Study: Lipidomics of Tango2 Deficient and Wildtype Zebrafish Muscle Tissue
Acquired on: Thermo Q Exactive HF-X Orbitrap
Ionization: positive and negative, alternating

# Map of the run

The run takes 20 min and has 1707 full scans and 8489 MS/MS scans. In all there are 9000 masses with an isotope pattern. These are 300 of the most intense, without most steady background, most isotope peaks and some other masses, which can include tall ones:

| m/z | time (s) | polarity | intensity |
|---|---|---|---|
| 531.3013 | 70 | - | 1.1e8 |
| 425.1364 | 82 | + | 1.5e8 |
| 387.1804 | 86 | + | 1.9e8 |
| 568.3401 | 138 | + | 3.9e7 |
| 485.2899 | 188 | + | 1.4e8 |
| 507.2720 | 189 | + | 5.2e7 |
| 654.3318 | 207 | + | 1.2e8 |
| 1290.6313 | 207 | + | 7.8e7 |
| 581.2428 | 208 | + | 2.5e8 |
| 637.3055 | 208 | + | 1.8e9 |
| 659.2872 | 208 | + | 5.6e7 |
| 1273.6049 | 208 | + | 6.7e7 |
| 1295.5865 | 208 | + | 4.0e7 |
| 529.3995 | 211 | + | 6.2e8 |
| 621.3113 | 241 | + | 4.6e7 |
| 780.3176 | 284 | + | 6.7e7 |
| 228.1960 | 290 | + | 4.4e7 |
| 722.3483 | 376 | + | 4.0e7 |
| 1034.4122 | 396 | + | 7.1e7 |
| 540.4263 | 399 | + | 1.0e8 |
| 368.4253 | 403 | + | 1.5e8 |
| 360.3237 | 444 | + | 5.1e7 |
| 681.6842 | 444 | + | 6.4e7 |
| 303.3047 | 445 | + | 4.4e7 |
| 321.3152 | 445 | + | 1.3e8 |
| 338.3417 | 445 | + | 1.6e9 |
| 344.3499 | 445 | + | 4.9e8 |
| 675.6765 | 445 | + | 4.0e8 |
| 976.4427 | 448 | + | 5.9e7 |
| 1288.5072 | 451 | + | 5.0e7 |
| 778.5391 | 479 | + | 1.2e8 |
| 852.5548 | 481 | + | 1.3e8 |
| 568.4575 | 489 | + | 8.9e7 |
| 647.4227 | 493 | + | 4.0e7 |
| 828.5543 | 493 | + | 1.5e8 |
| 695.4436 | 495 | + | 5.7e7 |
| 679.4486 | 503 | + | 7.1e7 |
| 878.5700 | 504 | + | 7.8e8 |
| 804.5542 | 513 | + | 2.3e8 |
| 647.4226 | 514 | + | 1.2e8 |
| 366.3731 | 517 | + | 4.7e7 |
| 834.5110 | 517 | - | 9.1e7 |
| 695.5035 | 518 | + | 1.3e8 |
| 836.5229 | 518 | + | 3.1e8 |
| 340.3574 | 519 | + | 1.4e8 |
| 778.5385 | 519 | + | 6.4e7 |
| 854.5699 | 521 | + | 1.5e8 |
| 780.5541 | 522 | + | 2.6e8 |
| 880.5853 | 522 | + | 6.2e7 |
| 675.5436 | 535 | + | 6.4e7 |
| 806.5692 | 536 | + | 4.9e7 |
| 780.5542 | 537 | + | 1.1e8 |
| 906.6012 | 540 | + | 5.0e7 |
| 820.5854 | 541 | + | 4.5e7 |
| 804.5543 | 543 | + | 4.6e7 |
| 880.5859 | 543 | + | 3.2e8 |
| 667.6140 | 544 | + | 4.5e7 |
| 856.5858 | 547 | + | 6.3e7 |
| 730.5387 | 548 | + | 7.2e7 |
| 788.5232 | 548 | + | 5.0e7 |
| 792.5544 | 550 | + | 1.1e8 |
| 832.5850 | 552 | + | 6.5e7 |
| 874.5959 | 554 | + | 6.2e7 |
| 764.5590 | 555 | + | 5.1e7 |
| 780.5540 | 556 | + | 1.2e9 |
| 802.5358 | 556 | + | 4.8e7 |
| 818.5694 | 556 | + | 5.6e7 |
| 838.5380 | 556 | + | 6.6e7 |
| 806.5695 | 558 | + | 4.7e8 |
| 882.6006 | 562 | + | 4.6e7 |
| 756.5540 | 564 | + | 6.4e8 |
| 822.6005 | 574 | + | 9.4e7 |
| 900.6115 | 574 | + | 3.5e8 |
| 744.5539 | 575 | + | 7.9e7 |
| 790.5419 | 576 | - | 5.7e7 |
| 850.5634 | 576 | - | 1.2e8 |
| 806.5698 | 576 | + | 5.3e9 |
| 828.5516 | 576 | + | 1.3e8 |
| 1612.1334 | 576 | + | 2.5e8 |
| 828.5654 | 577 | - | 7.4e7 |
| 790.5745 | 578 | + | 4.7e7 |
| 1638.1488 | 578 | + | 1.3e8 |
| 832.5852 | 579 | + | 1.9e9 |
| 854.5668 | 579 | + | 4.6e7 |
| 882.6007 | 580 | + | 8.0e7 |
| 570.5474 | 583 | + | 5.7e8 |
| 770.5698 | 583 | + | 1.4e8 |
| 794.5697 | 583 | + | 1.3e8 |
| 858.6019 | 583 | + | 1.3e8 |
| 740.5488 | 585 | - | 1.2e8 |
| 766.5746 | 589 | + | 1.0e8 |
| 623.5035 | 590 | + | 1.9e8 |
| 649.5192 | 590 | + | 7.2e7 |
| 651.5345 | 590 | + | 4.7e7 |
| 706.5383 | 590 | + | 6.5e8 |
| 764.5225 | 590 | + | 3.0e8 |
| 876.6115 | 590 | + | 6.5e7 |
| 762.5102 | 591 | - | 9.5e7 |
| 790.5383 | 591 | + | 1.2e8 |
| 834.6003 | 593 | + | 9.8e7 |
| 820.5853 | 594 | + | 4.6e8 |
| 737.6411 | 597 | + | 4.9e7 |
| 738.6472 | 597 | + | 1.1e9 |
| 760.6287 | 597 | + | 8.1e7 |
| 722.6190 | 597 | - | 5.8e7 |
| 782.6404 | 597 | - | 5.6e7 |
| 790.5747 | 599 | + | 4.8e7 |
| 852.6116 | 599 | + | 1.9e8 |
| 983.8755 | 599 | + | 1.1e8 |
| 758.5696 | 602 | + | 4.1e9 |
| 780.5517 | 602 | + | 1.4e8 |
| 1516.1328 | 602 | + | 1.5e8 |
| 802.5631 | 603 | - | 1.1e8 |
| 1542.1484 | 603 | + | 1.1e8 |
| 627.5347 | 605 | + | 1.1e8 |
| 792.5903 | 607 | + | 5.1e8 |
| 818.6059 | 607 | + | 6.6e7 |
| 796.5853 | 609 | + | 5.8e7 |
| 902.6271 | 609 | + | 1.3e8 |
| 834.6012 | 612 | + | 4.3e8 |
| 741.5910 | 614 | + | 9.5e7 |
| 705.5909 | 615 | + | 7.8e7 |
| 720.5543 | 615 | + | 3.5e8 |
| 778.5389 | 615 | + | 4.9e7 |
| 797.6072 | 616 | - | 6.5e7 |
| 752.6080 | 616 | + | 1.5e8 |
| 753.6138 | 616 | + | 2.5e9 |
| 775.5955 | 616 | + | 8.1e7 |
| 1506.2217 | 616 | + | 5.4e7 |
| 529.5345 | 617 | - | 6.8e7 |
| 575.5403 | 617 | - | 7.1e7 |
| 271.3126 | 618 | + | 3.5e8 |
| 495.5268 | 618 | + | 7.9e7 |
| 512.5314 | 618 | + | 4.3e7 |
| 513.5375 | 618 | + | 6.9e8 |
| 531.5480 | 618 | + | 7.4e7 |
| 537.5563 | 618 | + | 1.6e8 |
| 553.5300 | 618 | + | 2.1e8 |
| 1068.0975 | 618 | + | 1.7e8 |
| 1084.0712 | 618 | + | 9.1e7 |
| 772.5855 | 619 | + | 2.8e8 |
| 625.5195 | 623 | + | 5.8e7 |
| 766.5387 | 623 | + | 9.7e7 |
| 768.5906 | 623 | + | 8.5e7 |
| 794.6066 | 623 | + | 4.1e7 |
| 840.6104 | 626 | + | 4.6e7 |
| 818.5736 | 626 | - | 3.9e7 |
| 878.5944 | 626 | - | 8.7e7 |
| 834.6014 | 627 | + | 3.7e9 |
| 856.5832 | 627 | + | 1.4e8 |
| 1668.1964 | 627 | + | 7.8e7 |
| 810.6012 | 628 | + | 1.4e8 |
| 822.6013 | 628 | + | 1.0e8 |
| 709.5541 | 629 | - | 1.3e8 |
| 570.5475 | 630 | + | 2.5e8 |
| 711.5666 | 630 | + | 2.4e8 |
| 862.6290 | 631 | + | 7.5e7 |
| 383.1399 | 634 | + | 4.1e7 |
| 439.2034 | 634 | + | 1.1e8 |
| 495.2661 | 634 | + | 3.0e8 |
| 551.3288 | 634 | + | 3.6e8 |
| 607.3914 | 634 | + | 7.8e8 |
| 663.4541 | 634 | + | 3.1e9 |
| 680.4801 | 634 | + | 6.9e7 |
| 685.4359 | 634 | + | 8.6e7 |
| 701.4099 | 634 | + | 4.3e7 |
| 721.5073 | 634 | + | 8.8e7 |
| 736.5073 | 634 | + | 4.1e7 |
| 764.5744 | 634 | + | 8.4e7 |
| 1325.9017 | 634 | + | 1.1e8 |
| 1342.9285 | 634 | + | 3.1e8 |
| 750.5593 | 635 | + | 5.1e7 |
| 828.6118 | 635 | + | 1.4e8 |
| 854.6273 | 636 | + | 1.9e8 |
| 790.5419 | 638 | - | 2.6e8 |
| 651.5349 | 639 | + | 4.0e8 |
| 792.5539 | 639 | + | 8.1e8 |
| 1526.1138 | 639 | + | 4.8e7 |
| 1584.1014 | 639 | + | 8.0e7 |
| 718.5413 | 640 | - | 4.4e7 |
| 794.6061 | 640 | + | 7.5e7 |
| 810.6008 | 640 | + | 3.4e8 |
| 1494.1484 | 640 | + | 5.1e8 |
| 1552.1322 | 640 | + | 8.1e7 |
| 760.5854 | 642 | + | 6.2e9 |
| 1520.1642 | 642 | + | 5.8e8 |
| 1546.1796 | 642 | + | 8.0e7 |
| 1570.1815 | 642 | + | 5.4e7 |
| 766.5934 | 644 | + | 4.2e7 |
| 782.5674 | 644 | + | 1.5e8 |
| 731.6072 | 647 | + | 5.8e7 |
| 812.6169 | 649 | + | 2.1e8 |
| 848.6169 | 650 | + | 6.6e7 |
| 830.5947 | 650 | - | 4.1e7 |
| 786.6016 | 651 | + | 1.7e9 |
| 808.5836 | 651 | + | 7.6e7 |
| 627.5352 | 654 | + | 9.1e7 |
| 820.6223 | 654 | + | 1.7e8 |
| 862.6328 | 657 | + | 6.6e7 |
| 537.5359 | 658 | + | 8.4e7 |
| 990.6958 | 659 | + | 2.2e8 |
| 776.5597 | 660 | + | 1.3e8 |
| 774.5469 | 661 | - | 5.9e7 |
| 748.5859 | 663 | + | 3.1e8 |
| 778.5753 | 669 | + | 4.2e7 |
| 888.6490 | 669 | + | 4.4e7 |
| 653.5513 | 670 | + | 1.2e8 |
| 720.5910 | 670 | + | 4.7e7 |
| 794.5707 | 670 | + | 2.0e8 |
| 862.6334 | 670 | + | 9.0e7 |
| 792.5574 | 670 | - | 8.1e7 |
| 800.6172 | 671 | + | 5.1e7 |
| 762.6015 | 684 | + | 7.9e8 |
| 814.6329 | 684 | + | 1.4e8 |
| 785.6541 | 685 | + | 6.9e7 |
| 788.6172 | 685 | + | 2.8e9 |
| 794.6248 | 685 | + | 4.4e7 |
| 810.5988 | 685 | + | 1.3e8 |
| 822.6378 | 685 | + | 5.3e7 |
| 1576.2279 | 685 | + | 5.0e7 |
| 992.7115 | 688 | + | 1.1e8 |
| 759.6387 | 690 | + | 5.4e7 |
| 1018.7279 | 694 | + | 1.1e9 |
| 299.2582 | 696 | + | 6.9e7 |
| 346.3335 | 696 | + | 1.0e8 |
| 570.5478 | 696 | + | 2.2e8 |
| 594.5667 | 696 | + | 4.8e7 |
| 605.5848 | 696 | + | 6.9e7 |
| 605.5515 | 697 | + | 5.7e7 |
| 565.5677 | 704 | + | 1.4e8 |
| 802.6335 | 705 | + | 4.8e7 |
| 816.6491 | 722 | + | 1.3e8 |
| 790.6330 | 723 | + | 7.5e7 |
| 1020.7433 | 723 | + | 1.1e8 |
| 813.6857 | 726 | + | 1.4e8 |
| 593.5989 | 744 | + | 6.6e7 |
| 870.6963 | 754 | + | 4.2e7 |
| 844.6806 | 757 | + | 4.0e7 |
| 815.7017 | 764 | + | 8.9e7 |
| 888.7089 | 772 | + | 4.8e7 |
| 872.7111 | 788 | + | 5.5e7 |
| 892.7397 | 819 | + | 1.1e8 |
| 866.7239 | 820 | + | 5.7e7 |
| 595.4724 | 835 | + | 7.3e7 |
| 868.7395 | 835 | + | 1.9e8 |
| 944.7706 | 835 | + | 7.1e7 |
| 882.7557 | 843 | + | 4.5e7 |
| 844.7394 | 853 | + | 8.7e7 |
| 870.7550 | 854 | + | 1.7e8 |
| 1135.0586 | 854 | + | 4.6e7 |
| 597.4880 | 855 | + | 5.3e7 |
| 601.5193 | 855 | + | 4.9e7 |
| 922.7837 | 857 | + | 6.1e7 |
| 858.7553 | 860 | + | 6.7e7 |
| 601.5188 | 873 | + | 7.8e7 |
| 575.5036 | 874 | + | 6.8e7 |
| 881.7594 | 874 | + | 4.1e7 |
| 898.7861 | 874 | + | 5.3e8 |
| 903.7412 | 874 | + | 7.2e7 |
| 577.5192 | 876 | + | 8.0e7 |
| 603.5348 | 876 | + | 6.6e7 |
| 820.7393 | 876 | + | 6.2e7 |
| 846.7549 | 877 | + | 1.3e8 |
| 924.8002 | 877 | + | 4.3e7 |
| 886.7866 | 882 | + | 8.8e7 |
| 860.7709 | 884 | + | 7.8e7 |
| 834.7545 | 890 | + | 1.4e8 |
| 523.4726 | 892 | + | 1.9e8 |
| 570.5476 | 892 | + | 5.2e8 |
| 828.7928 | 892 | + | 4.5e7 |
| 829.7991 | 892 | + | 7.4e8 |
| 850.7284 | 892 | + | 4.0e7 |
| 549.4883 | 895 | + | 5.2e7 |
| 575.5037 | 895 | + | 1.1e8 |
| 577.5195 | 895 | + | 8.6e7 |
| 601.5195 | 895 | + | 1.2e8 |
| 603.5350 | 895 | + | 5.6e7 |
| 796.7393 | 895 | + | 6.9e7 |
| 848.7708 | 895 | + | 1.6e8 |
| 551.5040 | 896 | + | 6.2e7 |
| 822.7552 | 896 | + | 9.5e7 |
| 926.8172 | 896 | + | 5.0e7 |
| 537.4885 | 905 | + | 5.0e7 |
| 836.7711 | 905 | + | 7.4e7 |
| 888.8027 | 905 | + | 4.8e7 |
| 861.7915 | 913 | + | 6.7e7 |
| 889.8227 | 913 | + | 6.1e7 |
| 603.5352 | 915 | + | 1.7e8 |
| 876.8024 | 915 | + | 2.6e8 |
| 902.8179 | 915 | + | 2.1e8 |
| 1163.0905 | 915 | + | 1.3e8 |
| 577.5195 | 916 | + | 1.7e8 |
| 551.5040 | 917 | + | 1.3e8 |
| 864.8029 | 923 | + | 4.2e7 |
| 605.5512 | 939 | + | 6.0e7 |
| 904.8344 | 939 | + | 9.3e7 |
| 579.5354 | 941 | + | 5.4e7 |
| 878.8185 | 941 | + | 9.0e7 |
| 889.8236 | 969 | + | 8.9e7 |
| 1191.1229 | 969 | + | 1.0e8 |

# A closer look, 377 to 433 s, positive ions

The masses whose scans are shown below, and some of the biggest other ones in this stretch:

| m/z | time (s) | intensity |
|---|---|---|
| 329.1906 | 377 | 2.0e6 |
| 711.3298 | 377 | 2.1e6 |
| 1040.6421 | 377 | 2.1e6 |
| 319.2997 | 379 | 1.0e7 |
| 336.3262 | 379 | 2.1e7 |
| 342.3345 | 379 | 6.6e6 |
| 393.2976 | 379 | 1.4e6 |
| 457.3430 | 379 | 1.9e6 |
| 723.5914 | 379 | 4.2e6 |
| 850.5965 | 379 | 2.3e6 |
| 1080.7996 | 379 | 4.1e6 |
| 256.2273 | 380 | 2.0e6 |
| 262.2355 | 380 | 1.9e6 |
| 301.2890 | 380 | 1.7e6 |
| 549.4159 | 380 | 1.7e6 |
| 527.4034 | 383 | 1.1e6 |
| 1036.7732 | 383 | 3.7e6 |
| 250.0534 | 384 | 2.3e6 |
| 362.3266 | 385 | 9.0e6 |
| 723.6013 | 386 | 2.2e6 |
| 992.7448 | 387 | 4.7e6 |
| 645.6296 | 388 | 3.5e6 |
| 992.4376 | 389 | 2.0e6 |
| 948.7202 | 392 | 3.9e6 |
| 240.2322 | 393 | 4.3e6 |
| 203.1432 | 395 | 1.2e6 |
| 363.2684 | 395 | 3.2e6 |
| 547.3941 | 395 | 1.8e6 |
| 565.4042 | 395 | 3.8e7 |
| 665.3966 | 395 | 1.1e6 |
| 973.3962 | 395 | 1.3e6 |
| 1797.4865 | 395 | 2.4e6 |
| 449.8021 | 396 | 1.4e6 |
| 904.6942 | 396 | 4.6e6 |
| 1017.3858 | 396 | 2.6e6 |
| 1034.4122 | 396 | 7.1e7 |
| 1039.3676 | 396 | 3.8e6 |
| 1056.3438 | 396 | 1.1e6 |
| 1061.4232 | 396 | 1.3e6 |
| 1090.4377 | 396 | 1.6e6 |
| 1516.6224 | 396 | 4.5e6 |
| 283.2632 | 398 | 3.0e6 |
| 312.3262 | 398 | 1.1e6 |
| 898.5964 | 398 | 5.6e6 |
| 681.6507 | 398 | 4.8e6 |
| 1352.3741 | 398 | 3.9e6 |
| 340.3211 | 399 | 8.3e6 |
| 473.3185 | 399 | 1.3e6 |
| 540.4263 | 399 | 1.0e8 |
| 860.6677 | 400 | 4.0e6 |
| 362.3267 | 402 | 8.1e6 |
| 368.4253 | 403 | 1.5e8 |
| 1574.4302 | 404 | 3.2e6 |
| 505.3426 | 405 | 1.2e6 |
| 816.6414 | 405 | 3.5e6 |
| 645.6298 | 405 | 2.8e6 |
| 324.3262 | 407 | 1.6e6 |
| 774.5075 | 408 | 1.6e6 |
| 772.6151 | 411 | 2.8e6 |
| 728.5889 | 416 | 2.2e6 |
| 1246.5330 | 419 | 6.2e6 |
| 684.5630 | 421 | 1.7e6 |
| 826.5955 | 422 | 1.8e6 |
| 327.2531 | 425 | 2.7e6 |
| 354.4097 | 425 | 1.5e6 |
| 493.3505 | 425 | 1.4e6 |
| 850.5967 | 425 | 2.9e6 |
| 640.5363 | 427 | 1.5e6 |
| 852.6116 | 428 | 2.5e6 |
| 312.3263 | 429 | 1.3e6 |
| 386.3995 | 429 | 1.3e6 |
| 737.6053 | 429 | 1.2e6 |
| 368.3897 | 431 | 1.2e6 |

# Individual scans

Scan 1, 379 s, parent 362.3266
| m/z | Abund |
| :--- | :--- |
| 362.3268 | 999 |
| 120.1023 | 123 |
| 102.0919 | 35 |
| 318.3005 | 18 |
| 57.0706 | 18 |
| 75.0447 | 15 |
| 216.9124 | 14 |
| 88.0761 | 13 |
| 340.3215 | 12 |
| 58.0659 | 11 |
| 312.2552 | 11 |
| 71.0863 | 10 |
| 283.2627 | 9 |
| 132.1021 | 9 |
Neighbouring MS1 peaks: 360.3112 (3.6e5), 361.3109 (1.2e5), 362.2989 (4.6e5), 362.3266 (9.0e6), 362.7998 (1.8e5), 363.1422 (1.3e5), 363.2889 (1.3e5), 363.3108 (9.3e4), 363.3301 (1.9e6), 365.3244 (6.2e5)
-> The ion is C20H44NO4+. Class: Organonitrogen compounds.
Peak formulas, by exact mass:
362.3268 precursor
318.3005 C18H40NO3+ loss of C2H4O
132.1021 C6H14NO2+
120.1023 C5H14NO2+
102.0919 C5H12NO+
88.0761 C4H10NO+
75.0447 C3H7O2+
71.0863 C5H11+
58.0659 C3H8N+
57.0706 C4H9+

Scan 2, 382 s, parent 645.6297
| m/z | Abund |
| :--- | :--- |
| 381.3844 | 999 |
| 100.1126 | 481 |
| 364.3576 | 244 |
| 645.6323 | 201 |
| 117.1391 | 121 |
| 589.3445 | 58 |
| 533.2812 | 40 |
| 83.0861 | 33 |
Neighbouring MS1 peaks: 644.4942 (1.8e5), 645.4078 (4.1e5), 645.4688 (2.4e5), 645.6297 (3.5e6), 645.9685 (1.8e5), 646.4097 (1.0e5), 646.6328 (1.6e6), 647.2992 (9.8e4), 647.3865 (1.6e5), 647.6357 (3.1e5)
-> The ion is C42H81N2O2+.
Peak formulas, by exact mass:
645.6323 precursor
381.3844 C24H49N2O+
364.3576 C24H46NO+
117.1391 C6H17N2+
100.1126 C6H14N+

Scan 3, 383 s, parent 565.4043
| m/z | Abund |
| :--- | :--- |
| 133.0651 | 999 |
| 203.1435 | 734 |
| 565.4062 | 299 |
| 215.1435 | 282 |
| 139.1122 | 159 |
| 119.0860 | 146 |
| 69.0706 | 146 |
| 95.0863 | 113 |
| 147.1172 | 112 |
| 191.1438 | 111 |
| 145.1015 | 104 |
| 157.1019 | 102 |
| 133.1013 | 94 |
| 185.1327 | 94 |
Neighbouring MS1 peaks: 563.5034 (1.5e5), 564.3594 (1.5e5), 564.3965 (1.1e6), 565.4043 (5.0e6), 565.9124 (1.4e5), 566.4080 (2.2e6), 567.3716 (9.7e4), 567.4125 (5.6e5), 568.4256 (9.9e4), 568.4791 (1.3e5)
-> Putatively Canthaxanthin (Euglenanone) (C40H52O2, [M+H]+): CC(C=CC=C(C)C=CC1=C(C)C(=O)CCC1(C)C)=CC=CC=C(C)C=CC=C(C)C=CC1=C(C)C(=O)CCC1(C)C. Class: Lipids and lipid-like molecules / Prenol lipids.
Peak formulas, by exact mass:
565.4062 precursor
215.1435 C15H19O+
203.1435 C14H19O+ (piece *C=C(C)C=CC1=C(C)C(=O)CCC1(C)C)
191.1438 C13H19O+
185.1327 C14H17+
157.1019 C12H13+
147.1172 C11H15+
145.1015 C11H13+
139.1122 C9H15O+ (piece *C1=C(C)C(=O)CCC1(C)C)
133.1013 C10H13+
133.0651 C9H9O+
119.0860 C9H11+
95.0863 C7H11+
69.0706 C5H9+

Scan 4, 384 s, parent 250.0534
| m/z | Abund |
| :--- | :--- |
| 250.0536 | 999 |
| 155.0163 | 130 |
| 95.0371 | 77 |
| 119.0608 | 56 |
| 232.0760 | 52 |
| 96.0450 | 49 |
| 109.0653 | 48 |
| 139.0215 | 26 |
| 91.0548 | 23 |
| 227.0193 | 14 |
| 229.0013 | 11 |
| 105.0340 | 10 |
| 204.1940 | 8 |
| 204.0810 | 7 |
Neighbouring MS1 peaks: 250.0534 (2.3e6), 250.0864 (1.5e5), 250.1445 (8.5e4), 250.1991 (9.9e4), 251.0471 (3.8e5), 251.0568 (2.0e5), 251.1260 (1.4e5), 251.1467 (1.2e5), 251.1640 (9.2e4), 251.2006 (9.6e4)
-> Fragments with one fitting formula: 109.0653 C7H9O+, 96.0450 C5H6NO+, 91.0548 C7H7+. Possible markers: 91.0548 (benzyl or tropylium).

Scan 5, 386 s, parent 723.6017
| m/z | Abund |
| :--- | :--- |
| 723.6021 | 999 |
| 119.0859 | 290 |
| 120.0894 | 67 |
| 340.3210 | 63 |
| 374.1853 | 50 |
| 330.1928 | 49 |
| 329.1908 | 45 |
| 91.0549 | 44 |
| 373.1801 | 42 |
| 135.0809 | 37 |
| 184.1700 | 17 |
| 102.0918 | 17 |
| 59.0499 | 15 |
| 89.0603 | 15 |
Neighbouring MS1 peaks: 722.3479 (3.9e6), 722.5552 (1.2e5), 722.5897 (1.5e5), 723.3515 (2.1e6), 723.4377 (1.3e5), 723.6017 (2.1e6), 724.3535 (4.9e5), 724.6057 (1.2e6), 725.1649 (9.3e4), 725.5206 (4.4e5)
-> Fragments with one fitting formula: 135.0809 C9H11O+, 119.0859 C9H11+, 102.0918 C5H12NO+, 91.0549 C7H7+, 89.0603 C4H9O2+, 59.0499 C3H7O+. Possible markers: 91.0549 (benzyl or tropylium). The spectrum may be mixed.

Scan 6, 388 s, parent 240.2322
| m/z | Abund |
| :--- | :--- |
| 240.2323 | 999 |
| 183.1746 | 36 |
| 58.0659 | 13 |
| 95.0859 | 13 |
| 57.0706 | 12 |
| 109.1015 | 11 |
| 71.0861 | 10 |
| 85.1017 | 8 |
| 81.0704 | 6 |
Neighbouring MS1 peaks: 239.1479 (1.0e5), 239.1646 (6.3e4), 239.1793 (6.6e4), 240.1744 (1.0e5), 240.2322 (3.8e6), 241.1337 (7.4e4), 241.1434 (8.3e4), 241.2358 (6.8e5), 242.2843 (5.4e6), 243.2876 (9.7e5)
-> The ion is C15H30NO+.
Peak formulas, by exact mass:
240.2323 precursor
183.1746 C12H23O+ loss of C3H7N
109.1015 C8H13+
95.0859 C7H11+
85.1017 C6H13+
81.0704 C6H9+
71.0861 C5H11+
58.0659 C3H8N+
57.0706 C4H9+

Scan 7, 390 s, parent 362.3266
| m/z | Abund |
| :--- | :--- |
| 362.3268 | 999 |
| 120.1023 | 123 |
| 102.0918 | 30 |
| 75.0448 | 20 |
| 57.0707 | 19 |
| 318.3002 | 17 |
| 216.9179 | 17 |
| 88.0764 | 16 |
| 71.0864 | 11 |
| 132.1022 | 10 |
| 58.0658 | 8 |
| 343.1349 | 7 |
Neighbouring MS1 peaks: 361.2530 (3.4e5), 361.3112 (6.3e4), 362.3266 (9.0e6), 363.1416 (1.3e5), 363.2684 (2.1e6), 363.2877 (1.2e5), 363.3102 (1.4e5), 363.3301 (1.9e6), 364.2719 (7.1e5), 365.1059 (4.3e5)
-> The ion is C20H44NO4+. Class: Organonitrogen compounds.
Peak formulas, by exact mass:
362.3268 precursor
132.1022 C6H14NO2+
120.1023 C5H14NO2+
102.0918 C5H12NO+
88.0764 C4H10NO+
75.0448 C3H7O2+
71.0864 C5H11+
58.0658 C3H8N+
57.0707 C4H9+

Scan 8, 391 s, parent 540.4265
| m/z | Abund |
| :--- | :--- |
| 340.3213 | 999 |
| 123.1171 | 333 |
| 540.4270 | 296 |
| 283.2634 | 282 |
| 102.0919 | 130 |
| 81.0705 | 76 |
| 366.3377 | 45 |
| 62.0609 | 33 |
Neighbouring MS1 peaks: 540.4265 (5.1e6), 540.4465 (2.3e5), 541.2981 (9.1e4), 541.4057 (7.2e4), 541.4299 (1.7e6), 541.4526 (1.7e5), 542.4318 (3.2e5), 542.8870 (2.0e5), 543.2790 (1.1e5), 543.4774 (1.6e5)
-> The ion is C31H58NO6+.
Peak formulas, by exact mass:
540.4270 precursor
366.3377 C23H44NO2+
340.3213 C21H42NO2+
283.2634 C18H35O2+
123.1171 C9H15+
102.0919 C5H12NO+
81.0705 C6H9+

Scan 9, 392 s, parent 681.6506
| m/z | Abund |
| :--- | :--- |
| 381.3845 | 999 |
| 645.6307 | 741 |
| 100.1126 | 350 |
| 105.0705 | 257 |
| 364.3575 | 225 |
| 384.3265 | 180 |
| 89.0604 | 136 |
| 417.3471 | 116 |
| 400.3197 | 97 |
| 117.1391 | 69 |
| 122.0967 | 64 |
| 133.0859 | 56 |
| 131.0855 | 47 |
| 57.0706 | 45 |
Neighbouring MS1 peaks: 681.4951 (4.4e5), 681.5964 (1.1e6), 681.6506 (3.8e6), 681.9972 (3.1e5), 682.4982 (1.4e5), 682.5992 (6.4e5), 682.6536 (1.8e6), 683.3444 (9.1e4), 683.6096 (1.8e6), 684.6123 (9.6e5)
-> Ion C42H85N2O4+, likely [M+H]+ of C42H84N2O4; structure open. Class: Fatty Acyls.
Peak formulas, by exact mass:
645.6307 C42H81N2O2+ loss of 2 H2O
381.3845 C24H49N2O+
364.3575 C24H46NO+
131.0855 C10H11+
122.0967 C8H12N+
117.1391 C6H17N2+
105.0705 C8H9+
100.1126 C6H14N+
57.0706 C4H9+

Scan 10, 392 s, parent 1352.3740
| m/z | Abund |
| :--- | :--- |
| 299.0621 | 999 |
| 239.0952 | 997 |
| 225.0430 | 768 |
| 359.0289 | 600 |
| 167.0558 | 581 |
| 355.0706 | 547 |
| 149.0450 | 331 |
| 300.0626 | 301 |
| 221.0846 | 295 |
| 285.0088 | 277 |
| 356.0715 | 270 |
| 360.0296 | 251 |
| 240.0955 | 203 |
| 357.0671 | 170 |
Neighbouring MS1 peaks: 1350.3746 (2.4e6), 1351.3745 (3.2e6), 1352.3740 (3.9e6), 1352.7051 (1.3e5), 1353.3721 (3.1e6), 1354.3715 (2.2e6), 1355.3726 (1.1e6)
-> Fragments with one fitting formula: 149.0450 C5H9O5+.

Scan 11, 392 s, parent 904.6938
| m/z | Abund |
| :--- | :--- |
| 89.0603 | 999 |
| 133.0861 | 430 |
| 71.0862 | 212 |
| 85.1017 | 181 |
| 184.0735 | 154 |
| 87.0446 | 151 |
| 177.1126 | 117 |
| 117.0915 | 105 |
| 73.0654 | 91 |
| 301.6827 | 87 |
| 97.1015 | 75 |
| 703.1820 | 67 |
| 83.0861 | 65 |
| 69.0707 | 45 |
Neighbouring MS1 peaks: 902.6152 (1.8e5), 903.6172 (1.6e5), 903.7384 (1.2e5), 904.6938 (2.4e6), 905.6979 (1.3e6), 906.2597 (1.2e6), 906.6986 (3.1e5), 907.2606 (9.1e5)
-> Ion C46H98NO15+, likely [M+NH4]+ of C46H94O15; structure open.
Peak formulas, by exact mass:
177.1126 C8H17O4+
133.0861 C6H13O3+
117.0915 C6H13O2+
97.1015 C7H13+
89.0603 C4H9O2+
87.0446 C4H7O2+
85.1017 C6H13+
83.0861 C6H11+
73.0654 C4H9O+
71.0862 C5H11+
69.0707 C5H9+
Structure candidates for C46H94O15 [M+NH4]+, most likely first:
CCCCCCCCCCCCCCCCCCOCCOCCOCCOCCOCCOCCOCCOCCOCCOCCOCCOCCOCCOCCO: 0.49
other: 0.51

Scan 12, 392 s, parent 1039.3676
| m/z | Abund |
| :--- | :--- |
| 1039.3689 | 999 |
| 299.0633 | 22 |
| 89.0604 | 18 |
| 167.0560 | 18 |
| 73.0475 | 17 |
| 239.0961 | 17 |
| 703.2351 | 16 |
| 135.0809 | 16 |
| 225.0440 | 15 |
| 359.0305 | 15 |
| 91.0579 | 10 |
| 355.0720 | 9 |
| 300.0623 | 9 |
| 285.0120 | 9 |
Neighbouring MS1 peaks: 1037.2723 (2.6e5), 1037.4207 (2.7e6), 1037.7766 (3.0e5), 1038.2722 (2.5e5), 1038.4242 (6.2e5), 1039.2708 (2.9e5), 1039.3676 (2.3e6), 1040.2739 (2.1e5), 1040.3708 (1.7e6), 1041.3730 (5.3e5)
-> Reads as siloxane background ion.

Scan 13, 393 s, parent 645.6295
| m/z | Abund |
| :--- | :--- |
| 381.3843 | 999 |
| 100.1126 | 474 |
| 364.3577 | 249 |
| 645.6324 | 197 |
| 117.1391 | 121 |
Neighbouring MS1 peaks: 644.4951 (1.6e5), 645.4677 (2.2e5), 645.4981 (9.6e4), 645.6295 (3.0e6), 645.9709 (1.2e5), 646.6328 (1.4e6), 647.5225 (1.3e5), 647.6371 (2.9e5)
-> Ion C42H81N2O2+, likely [M+H]+ of C42H80N2O2; structure open.
Peak formulas, by exact mass:
645.6324 precursor
381.3843 C24H49N2O+
364.3577 C24H46NO+
117.1391 C6H17N2+
100.1126 C6H14N+
Structure candidates for C42H80N2O2 [M+H]+, most likely first:
N-[6-[[(Z)-octadec-9-enoyl]amino]hexyl]octadec-9-enamide, CCCCCCCCC=CCCCCCCCC(=O)NCCCCCCNC(=O)CCCCCCCC=CCCCCCCCC: 0.58
other: 0.42

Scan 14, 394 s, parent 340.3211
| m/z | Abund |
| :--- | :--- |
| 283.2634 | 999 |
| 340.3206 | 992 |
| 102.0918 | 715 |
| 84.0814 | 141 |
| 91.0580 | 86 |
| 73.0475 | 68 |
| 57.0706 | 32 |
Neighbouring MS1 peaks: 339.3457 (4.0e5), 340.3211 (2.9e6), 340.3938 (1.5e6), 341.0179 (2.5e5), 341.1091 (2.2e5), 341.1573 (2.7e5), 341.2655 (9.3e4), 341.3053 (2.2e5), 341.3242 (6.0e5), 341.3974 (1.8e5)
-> Comes out with scan 8, which has this ion among its fragments, so it may be a piece formed before the scan. Without that clue: The ion is C21H42NO2+. Possibly formed in the source.
Peak formulas, by exact mass:
340.3206 precursor
283.2634 C18H35O2+ loss of C3H7N
102.0918 C5H12NO+
84.0814 C5H10N+

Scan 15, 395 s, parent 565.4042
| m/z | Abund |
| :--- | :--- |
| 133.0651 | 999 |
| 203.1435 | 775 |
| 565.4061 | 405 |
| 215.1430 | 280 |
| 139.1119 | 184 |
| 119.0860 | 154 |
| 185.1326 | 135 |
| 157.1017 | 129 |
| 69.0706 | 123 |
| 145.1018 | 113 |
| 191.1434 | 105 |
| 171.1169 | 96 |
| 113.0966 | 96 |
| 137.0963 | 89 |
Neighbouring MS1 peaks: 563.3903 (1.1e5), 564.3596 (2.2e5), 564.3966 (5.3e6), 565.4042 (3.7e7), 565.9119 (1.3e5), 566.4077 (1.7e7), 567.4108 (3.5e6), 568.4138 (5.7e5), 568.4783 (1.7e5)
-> C40H52O2, seen as [M+H]+. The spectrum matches Canthaxanthin (Euglenanone), CC1=C(C=CC(C)=CC=CC(C)=CC=CC=C(C)C=CC=C(C)C=CC2=C(C)C(=O)CCC2(C)C)C(C)(C)CCC1=O (MSI level 2). Compound class: Lipids and lipid-like molecules > Prenol lipids.
Peak formulas, by exact mass:
565.4061 precursor
203.1435 C14H19O+
191.1434 C13H19O+
185.1326 C14H17+
171.1169 C13H15+
157.1017 C12H13+
145.1018 C11H13+
139.1119 C9H15O+
137.0963 C9H13O+
133.0651 C9H9O+
119.0860 C9H11+
113.0966 C7H13O+
69.0706 C5H9+

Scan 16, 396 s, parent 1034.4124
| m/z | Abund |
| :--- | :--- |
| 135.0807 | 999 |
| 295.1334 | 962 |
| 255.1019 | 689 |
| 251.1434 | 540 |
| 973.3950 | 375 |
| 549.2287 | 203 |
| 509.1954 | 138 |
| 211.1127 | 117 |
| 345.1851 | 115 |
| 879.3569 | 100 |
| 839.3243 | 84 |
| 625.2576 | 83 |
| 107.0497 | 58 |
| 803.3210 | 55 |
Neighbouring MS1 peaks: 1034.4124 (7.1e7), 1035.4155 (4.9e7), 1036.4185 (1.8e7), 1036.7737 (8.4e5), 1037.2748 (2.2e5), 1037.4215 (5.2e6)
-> Fragments with one fitting formula: 135.0807 C9H11O+, 107.0497 C7H7O+.

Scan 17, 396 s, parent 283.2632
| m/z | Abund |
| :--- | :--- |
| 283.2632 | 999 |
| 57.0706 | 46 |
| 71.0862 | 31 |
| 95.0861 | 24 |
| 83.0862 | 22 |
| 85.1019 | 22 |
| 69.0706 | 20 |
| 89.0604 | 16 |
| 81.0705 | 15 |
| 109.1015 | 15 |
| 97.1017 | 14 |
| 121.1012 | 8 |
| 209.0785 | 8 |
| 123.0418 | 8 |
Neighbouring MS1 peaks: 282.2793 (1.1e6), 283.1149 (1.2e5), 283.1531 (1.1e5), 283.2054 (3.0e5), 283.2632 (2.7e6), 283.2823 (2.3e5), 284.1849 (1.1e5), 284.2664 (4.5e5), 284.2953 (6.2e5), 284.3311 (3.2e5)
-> The ion is C18H35O2+.
Peak formulas, by exact mass:
283.2632 precursor
121.1012 C9H13+
109.1015 C8H13+
97.1017 C7H13+
95.0861 C7H11+
85.1019 C6H13+
83.0862 C6H11+
81.0705 C6H9+
71.0862 C5H11+
69.0706 C5H9+
57.0706 C4H9+

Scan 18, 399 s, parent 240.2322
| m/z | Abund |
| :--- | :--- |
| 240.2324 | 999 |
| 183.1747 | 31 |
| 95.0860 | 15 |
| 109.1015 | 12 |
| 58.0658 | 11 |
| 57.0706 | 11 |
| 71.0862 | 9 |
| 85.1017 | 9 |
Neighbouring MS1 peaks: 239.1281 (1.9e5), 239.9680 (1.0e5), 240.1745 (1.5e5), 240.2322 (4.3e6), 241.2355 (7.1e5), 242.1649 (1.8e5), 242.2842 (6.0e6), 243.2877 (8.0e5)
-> The ion is C15H30NO+.
Peak formulas, by exact mass:
240.2324 precursor
183.1747 C12H23O+ loss of C3H7N
109.1015 C8H13+
95.0860 C7H11+
85.1017 C6H13+
71.0862 C5H11+
58.0658 C3H8N+
57.0706 C4H9+

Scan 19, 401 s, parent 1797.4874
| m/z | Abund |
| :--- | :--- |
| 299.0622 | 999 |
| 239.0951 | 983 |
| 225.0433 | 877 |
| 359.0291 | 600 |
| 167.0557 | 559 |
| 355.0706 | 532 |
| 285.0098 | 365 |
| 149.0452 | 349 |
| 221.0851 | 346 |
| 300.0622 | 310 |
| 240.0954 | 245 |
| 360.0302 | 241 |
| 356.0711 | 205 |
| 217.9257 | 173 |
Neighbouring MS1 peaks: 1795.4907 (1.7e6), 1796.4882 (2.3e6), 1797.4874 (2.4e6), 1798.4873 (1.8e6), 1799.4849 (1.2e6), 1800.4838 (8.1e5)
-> Reads as siloxane background ion.

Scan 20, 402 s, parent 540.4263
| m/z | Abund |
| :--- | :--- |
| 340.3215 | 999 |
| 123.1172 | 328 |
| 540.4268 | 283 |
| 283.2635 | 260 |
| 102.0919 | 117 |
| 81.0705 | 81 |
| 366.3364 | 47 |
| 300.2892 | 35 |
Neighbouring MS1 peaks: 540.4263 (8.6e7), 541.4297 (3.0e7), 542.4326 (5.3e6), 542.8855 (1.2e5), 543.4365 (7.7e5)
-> The ion is C31H58NO6+. Class: Fatty Acyls.
Peak formulas, by exact mass:
540.4268 precursor
340.3215 C21H42NO2+
283.2635 C18H35O2+
123.1172 C9H15+
102.0919 C5H12NO+
81.0705 C6H9+

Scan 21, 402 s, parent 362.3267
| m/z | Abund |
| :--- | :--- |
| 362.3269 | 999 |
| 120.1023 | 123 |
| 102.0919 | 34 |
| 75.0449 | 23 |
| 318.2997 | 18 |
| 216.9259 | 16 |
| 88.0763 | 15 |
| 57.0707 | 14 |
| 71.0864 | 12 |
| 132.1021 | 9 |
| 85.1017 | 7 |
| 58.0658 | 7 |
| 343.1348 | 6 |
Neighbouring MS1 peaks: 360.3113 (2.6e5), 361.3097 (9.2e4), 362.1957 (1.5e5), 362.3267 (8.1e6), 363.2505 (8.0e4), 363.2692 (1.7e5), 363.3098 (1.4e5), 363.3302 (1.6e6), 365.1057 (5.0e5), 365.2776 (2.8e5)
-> The ion is C20H44NO4+.
Peak formulas, by exact mass:
362.3269 precursor
132.1021 C6H14NO2+
120.1023 C5H14NO2+
102.0919 C5H12NO+
88.0763 C4H10NO+
85.1017 C6H13+
75.0449 C3H7O2+
71.0864 C5H11+
58.0658 C3H8N+
57.0707 C4H9+

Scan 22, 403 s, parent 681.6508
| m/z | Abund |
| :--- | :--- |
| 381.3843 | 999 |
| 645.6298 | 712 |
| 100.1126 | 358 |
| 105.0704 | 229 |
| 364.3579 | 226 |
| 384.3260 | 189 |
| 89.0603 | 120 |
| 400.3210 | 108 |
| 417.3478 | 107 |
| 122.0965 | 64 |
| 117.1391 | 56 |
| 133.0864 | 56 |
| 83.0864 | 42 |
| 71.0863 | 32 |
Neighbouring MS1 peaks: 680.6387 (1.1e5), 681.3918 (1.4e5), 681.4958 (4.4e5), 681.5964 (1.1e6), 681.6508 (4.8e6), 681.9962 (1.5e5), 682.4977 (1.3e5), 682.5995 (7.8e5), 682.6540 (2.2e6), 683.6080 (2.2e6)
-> Ion C42H85N2O4+, likely [M+H]+ of C42H84N2O4; structure open.
Peak formulas, by exact mass:
645.6298 C42H81N2O2+ loss of 2 H2O
381.3843 C24H49N2O+
364.3579 C24H46NO+
122.0965 C8H12N+
117.1391 C6H17N2+
105.0704 C8H9+
100.1126 C6H14N+
83.0864 C6H11+

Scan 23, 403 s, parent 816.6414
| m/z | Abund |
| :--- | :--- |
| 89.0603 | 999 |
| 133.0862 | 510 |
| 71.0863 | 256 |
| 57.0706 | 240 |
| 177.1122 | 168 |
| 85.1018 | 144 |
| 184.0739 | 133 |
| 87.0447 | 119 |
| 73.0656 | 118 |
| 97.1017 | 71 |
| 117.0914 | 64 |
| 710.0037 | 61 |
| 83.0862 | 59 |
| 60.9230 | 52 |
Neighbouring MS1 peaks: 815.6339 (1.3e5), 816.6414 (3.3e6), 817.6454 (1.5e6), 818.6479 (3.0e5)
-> Ion C42H90NO13+, likely [M+NH4]+ of C42H86O13; structure open. Class: Organooxygen compounds.
Peak formulas, by exact mass:
177.1122 C8H17O4+
133.0862 C6H13O3+
117.0914 C6H13O2+
97.1017 C7H13+
89.0603 C4H9O2+
87.0447 C4H7O2+
85.1018 C6H13+
83.0862 C6H11+
73.0656 C4H9O+
71.0863 C5H11+
57.0706 C4H9+
Structure candidates for C42H86O13 [M+NH4]+, most likely first:
CCCCCCCCCCCCCCCCCCOCCOCCOCCOCCOCCOCCOCCOCCOCCOCCOCCOCCO: 0.49
other: 0.51

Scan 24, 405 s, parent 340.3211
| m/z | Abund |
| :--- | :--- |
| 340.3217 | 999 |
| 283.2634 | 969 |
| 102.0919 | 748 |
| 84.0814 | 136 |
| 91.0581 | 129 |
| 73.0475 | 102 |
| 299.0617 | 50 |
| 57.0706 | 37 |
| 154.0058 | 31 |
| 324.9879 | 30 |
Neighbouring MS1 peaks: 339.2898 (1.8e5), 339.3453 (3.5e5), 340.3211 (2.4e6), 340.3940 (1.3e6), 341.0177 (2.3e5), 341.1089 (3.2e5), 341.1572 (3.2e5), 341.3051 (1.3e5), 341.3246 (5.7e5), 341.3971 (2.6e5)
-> This mass peaks at the same time as that of scan 8, whose fragments include this mass, so it may be a piece formed before the scan. Without that clue: The ion is C21H42NO2+. Possibly formed in the source.
Peak formulas, by exact mass:
340.3217 precursor
283.2634 C18H35O2+ loss of C3H7N
102.0919 C5H12NO+
84.0814 C5H10N+

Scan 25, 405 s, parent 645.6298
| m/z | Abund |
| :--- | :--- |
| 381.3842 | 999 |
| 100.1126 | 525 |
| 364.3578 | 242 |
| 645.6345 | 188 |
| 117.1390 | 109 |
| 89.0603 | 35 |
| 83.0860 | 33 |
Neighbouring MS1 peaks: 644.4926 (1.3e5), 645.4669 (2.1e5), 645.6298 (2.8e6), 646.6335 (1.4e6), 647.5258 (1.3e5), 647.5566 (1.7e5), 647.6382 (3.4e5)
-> Ion C42H81N2O2+, likely [M+H]+ of C42H80N2O2; structure open.
Peak formulas, by exact mass:
645.6345 precursor
381.3842 C24H49N2O+
364.3578 C24H46NO+
117.1390 C6H17N2+
100.1126 C6H14N+
Structure candidates for C42H80N2O2 [M+H]+, most likely first:
N-[6-[[(Z)-octadec-9-enoyl]amino]hexyl]octadec-9-enamide, CCCCCCCCC=CCCCCCCCC(=O)NCCCCCCNC(=O)CCCCCCCC=CCCCCCCCC: 0.58
other: 0.42

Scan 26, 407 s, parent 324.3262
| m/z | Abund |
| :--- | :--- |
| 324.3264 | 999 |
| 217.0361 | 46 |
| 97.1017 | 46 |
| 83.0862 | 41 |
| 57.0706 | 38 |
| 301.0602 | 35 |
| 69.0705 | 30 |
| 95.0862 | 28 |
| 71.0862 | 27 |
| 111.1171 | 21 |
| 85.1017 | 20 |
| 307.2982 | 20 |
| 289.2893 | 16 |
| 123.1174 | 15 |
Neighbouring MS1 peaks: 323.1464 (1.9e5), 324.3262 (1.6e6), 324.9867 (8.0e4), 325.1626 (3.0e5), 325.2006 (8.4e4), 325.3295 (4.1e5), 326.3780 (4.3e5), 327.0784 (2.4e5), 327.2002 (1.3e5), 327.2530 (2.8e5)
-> The ion is C21H42NO+. Class: Fatty Acyls.
Peak formulas, by exact mass:
324.3264 precursor
289.2893 C21H37+ loss of H2O + NH3
123.1174 C9H15+
111.1171 C8H15+
97.1017 C7H13+
95.0862 C7H11+
85.1017 C6H13+
83.0862 C6H11+
71.0862 C5H11+
69.0705 C5H9+
57.0706 C4H9+

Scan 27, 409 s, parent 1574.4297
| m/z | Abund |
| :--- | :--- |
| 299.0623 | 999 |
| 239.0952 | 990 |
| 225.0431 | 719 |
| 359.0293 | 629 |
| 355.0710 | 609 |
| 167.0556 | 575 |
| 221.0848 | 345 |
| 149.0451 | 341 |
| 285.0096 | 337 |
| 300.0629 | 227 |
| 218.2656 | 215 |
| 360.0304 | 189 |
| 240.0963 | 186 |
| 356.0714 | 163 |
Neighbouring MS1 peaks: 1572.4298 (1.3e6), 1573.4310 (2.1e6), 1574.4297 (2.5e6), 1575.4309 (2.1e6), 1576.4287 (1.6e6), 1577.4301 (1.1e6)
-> Reads as siloxane background ion.

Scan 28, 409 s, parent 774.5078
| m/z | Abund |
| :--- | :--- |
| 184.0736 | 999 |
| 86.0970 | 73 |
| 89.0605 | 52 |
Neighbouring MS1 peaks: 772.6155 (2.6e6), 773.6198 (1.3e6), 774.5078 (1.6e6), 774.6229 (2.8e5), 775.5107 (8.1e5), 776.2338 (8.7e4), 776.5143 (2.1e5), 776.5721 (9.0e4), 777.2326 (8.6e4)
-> Level 3: PC 36:8 | C44H72NO8P | [M+H]+.
Peak formulas, by exact mass:
184.0736 C5H15NO4P+
86.0970 C5H12N+

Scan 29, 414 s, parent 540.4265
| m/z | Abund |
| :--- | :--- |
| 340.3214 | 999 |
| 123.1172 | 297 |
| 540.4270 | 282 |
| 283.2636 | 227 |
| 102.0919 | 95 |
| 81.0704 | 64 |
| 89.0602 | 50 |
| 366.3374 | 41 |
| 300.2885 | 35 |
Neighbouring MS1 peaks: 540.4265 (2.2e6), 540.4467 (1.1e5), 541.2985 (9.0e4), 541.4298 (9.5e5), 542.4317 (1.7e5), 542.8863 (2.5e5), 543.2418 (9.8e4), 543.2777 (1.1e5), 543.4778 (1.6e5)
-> The ion is C31H58NO6+. Class: Fatty Acyls.
Peak formulas, by exact mass:
540.4270 precursor
366.3374 C23H44NO2+
340.3214 C21H42NO2+
283.2636 C18H35O2+
123.1172 C9H15+
102.0919 C5H12NO+
81.0704 C6H9+

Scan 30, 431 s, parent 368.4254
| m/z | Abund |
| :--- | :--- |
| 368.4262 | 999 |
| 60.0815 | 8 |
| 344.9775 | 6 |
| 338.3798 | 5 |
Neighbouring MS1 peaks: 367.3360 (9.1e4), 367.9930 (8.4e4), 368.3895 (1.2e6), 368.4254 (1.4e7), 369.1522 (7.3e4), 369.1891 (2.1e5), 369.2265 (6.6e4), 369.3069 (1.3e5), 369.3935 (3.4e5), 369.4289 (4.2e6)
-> The ion is C25H54N+. Class: Organonitrogen compounds.
Peak formulas, by exact mass:
368.4262 precursor
338.3798 C23H48N+ loss of C2H6
60.0815 C3H10N+
Structure candidates for C25H54N [M]+, most likely first:
docosyl(trimethyl)azanium, CCCCCCCCCCCCCCCCCCCCCC[N+](C)(C)C: 0.16
docosan-3-yl(trimethyl)azanium, CCCCCCCCCCCCCCCCCCCC(CC)[N+](C)(C)C: 0.04
docosan-6-yl(trimethyl)azanium, CCCCCCCCCCCCCCCCC(CCCCC)[N+](C)(C)C: 0.04
docosan-5-yl(trimethyl)azanium, CCCCCCCCCCCCCCCCCC(CCCC)[N+](C)(C)C: 0.03
docosan-4-yl(trimethyl)azanium, CCCCCCCCCCCCCCCCCCC(CCC)[N+](C)(C)C: 0.03
other: 0.70

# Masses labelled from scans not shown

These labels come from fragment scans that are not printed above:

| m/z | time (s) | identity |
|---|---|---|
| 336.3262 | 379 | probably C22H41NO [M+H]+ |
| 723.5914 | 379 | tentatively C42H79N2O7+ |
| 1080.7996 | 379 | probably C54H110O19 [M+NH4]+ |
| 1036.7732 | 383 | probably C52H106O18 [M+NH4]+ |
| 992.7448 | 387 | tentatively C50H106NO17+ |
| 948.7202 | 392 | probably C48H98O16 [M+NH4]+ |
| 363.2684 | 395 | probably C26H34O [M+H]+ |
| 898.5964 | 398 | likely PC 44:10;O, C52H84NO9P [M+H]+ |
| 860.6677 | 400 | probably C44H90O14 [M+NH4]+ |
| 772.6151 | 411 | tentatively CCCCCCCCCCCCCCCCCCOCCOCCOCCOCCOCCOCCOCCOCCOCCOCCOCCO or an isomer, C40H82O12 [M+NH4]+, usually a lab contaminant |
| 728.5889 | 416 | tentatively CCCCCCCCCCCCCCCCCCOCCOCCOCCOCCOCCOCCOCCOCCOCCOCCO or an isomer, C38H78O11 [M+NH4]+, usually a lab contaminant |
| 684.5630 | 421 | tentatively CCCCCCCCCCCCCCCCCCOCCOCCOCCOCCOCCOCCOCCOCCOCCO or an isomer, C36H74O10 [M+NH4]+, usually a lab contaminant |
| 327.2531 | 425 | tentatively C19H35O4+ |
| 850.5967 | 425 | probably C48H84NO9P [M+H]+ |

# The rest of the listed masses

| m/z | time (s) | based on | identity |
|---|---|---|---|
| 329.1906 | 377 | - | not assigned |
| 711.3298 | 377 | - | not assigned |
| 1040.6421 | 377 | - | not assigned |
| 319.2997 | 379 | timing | probably [M+H-NH3]+ of the molecule that gives 336.3262 (C22H41NO) |
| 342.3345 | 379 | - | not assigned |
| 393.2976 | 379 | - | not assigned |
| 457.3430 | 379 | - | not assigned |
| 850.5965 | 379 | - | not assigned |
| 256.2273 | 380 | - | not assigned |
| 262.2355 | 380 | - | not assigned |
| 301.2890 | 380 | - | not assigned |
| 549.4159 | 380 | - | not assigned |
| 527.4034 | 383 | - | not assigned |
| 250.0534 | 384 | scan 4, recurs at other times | not assigned (perhaps background, or a peak's tail) |
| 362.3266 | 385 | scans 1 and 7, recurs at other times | C20H44NO4+ (perhaps background, or a peak's tail) |
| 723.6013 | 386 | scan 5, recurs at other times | not assigned (perhaps background, or a peak's tail) |
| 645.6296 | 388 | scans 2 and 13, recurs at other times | probably C42H80N2O2 [M+H]+ (perhaps background, or a peak's tail) |
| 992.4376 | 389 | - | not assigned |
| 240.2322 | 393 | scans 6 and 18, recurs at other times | C15H30NO+ (perhaps background, or a peak's tail) |
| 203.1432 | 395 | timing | probably an in-source fragment of the molecule that gives 565.4042 (putatively Canthaxanthin (Euglenanone)) |
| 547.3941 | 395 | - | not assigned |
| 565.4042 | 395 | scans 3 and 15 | putatively Canthaxanthin (Euglenanone), C40H52O2 [M+H]+ |
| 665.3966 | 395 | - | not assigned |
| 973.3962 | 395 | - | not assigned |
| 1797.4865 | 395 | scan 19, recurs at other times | probably a siloxane background ion (perhaps background, or a peak's tail) |
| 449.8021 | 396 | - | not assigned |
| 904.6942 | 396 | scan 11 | probably C46H94O15 [M+NH4]+ |
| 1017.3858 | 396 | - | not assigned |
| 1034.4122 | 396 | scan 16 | not assigned |
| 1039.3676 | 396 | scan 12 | probably a siloxane background ion |
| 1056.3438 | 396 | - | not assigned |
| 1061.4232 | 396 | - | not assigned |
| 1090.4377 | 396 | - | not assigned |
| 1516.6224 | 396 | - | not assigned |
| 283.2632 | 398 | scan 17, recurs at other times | C18H35O2+ (perhaps background, or a peak's tail) |
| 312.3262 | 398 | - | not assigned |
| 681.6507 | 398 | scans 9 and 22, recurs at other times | probably C42H84N2O4 [M+H]+ (perhaps background, or a peak's tail) |
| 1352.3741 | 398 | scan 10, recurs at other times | not assigned (perhaps background, or a peak's tail) |
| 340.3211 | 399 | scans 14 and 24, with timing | C21H42NO2+, probably an in-source fragment of the molecule that gives 540.4263 (C31H58NO6+) |
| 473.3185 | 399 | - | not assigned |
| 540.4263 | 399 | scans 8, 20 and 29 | C31H58NO6+ |
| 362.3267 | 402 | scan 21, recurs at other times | C20H44NO4+ (perhaps background, or a peak's tail) |
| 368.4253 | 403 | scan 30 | C25H54N+ |
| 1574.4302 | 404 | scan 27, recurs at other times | probably a siloxane background ion (perhaps background, or a peak's tail) |
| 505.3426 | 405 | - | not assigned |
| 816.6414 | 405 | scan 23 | probably C42H86O13 [M+NH4]+ |
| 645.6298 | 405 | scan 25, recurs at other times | probably C42H80N2O2 [M+H]+ (perhaps background, or a peak's tail) |
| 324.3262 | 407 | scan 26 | C21H42NO+ |
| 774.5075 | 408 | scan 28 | PC 36:8, C44H72NO8P [M+H]+ |
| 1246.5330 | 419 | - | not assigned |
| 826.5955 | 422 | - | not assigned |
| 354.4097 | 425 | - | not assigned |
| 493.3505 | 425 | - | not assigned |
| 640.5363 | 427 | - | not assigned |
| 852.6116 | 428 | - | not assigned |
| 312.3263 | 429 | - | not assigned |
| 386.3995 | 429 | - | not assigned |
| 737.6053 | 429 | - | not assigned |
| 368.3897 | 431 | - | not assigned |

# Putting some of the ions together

- At 379 s, 2 masses probably come from one molecule, C22H41NO: 336.3262 [M+H]+ and 319.2997 [M+H-NH3]+.
- At 395 s, 2 masses probably come from one molecule, putatively Canthaxanthin (Euglenanone) (C40H52O2): 565.4042 [M+H]+ and 203.1432 fragment.